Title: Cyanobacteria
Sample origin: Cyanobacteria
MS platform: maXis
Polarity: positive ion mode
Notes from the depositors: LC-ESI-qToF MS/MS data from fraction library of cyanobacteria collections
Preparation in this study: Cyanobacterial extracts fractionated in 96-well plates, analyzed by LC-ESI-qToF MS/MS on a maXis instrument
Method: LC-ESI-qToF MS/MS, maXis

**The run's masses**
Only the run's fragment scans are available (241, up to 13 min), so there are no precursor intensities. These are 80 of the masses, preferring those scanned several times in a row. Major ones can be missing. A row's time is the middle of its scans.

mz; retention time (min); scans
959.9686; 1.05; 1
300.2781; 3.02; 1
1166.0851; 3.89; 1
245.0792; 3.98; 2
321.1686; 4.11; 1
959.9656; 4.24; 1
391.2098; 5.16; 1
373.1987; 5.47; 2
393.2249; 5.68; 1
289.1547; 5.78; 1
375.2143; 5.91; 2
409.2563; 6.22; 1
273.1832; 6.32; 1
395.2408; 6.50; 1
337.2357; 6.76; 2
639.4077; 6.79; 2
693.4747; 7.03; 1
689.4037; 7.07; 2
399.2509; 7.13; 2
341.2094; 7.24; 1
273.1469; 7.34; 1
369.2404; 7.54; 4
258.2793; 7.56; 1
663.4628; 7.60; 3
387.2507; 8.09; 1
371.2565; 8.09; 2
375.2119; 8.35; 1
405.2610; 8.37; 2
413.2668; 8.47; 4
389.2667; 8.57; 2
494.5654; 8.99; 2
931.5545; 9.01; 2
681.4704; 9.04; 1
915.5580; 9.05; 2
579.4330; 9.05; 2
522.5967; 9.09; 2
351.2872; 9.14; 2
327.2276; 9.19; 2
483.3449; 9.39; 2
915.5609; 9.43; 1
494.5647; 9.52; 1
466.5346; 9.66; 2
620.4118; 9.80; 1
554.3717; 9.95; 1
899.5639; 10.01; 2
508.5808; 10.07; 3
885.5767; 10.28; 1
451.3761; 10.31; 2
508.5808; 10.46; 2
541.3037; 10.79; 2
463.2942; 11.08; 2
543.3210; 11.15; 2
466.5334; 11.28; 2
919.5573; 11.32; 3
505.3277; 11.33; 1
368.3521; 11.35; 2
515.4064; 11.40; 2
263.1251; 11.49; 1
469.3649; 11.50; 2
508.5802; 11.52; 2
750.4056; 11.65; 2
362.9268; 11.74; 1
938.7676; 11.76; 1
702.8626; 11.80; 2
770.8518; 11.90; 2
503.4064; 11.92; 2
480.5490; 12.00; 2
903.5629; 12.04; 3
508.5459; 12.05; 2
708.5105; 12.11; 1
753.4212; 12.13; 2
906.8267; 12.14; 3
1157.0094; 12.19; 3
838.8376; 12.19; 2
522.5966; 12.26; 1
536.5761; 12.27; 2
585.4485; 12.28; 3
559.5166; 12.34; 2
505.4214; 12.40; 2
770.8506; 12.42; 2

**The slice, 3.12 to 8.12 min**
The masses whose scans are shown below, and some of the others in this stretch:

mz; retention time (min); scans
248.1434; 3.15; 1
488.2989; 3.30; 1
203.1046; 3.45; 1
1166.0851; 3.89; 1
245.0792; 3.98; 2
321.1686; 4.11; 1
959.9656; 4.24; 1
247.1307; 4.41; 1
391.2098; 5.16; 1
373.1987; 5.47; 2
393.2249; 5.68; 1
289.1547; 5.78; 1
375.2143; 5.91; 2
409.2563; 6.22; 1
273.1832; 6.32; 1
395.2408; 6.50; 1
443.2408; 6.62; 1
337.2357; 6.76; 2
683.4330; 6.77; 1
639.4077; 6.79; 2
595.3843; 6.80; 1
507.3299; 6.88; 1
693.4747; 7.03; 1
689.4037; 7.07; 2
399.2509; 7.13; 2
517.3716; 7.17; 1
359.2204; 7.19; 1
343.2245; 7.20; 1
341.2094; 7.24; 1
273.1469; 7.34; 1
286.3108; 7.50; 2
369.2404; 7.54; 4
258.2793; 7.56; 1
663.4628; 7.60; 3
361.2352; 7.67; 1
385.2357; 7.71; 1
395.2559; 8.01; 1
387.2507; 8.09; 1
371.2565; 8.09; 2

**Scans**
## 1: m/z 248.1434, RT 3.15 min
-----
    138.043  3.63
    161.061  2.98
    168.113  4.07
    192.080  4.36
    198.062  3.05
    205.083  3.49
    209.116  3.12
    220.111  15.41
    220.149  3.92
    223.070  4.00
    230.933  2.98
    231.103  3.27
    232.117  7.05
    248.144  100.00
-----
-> Ion formula probably C18H18N+. This ion alone may not settle the call.

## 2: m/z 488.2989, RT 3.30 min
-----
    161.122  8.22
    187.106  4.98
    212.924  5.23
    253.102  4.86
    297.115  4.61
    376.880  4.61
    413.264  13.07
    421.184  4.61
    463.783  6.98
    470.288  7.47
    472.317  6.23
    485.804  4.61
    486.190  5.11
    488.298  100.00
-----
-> Tentatively glycocholic acid, CC(CCC(=O)NCC(=O)O)C1CCC2C3C(O)CC4CC(O)CCC4(C)C3CC(O)C12C or a related isomer (C26H43NO6, [M+Na]+).

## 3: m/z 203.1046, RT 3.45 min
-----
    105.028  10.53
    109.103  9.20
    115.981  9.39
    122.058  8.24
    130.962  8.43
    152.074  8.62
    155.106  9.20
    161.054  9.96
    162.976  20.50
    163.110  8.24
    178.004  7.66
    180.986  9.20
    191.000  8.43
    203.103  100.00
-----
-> Ion formula C11H16NaO2+; adduct and structure open. This ion alone may not settle the call.

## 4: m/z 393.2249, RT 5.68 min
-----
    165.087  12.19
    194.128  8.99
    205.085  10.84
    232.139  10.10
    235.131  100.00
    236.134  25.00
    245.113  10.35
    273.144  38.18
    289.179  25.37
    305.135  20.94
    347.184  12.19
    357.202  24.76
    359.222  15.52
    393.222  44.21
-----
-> Ion formula probably C20H34NaO6+. This scan alone may not settle the call.
Peaks: 165.087 = C8H14NaO2+; 245.113 = C13H18NaO3+; 273.144 = C15H22NaO3+; 305.135 = C15H22NaO5+; 347.184 = C18H28NaO5+; 393.222 = C20H34NaO6+ (precursor)

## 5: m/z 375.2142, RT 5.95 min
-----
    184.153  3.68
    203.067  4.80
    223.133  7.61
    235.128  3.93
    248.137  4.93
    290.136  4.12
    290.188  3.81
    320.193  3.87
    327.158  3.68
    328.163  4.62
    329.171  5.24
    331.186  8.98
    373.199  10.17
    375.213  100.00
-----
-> Ion formula probably C20H32NaO5+.
Peaks: 203.067 = C10H12NaO3+; 235.128 = C12H20NaO3+; 329.171 = C18H26NaO4+; 375.213 = C20H32NaO5+ (precursor)

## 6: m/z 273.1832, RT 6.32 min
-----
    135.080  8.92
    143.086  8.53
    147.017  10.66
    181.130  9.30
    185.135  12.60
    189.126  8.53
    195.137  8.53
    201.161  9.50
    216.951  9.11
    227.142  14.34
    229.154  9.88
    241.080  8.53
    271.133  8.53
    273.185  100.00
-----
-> Ion formula probably C16H26NaO2+. This ion alone may not settle the call.

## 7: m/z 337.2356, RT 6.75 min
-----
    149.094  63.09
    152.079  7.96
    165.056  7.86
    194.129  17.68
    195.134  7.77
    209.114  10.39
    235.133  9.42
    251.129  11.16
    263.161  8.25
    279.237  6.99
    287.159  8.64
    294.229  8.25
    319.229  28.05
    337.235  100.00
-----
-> Ion formula probably C20H33O4+.

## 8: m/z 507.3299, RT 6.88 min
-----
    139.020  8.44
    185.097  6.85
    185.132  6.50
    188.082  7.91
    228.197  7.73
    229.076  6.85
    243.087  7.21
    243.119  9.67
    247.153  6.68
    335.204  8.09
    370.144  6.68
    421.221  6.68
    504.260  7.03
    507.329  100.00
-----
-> Likely formula C27H48O7 ([M+Na]+, ion C27H48NaO7+). Class: Benzene and substituted derivatives. This ion alone may not settle the call.
Peaks: 185.097 = C13H13O+; 247.153 = C12H23O5+; 335.204 = C16H31O7+; 421.221 = C21H34NaO7+; 507.329 = C27H48NaO7+ (precursor)

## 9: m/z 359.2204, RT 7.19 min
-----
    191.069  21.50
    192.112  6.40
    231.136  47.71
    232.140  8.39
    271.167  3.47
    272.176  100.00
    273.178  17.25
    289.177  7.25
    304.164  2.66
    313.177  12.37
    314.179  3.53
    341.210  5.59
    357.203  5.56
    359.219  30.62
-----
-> Ion formula probably C20H32NaO4+. This scan alone may not settle the call.
Peaks: 313.177 = C18H26NaO3+; 341.210 = C20H30NaO3+; 359.219 = C20H32NaO4+ (precursor)

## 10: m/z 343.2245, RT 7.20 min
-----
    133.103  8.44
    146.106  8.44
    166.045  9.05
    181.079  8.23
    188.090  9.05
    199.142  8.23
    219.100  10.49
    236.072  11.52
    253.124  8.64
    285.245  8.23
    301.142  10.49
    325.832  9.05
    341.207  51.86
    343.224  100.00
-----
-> Ion formula probably C22H31O3+. This scan alone may not settle the call.

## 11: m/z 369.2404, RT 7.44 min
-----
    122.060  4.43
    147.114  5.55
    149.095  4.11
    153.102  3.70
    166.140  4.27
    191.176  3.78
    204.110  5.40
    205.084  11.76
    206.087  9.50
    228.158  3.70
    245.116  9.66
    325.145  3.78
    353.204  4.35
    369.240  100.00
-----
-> Ion formula C22H34NaO3+; adduct and structure open. This scan alone may not settle the call.

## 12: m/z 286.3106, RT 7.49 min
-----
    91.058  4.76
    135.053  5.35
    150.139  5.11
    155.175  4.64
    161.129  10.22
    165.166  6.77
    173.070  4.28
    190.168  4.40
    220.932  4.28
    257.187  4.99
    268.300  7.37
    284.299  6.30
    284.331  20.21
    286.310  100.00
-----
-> Ion formula probably C18H40NO+. This scan alone may not settle the call.

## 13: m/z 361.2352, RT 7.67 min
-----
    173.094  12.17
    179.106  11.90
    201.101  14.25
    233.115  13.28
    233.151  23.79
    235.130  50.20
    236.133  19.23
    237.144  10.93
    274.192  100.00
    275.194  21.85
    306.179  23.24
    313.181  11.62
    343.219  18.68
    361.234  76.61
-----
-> Ion formula probably C20H34NaO4+. This scan alone may not settle the call.
Peaks: 233.115 = C12H18NaO3+; 237.144 = C12H22NaO3+; 361.234 = C20H34NaO4+ (precursor)

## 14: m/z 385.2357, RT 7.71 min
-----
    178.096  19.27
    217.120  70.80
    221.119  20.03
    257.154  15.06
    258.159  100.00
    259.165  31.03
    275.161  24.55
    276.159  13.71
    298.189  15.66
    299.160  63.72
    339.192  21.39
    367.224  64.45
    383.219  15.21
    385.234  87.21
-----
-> Ion formula probably C22H34NaO4+. This scan alone may not settle the call.
Peaks: 221.119 = C13H17O3+; 257.154 = C17H21O2+; 339.192 = C20H28NaO3+; 367.224 = C22H32NaO3+; 385.234 = C22H34NaO4+ (precursor)

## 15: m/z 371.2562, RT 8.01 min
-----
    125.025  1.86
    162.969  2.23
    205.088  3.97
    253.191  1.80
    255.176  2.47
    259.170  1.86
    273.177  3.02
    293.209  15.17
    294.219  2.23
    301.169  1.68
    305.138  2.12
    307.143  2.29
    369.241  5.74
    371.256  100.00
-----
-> Ion formula probably C24H35O3+. This scan alone may not settle the call.
Peaks: 125.025 = C6H5O3+; 205.088 = C12H13O3+; 255.176 = C18H23O+; 259.170 = C17H23O2+; 293.209 = C18H29O3+; 371.256 = C24H35O3+ (precursor)

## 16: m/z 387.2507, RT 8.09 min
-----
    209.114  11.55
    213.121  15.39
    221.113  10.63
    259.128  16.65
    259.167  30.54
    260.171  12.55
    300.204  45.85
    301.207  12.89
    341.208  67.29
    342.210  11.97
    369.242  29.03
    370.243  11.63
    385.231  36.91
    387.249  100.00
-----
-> Ion formula probably C22H36NaO4+.
Peaks: 209.114 = C10H18NaO3+; 221.113 = C11H18NaO3+; 259.128 = C14H20NaO3+; 341.208 = C20H30NaO3+; 369.242 = C22H34NaO3+; 387.249 = C22H36NaO4+ (precursor)
Candidates for C22H36O4 [M+Na]+, with the chance of each: Ciprostene (calcium salt), CCCCCC(O)C=CC1C(O)CC2(C)CC(=CCCCC(=O)O)CC12: 0.24; something else: 0.76

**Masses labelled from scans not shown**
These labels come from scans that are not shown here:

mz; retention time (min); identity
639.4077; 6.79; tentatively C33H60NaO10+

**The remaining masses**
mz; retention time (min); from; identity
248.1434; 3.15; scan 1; tentatively C18H18N+
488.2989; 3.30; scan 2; tentatively glycocholic acid or an isomer, C26H43NO6 [M+Na]+
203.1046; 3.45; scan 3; probably C11H16NaO2+
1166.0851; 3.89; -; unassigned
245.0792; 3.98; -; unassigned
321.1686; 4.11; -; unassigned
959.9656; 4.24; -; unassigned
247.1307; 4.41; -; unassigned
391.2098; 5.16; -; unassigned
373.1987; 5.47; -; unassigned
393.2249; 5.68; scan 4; tentatively C20H34NaO6+
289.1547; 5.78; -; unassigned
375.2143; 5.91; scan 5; tentatively C20H32NaO5+
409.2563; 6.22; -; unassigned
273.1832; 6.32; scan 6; tentatively C16H26NaO2+
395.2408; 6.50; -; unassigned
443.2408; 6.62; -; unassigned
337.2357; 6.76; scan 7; tentatively C20H33O4+
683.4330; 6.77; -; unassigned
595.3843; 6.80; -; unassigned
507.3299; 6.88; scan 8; probably C27H48O7 [M+Na]+
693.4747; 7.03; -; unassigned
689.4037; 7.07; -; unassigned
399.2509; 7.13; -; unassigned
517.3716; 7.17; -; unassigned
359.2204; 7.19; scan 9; tentatively C20H32NaO4+
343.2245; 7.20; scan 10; tentatively C22H31O3+
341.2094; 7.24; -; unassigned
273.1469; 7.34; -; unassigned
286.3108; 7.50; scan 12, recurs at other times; tentatively C18H40NO+ (perhaps background, or a peak's tail)
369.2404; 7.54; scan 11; probably C22H34NaO3+
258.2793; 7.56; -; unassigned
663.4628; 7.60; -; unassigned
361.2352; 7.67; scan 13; tentatively C20H34NaO4+
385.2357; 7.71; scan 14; tentatively C22H34NaO4+
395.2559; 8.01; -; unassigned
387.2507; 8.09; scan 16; tentatively C22H36NaO4+
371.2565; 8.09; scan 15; tentatively C24H35O3+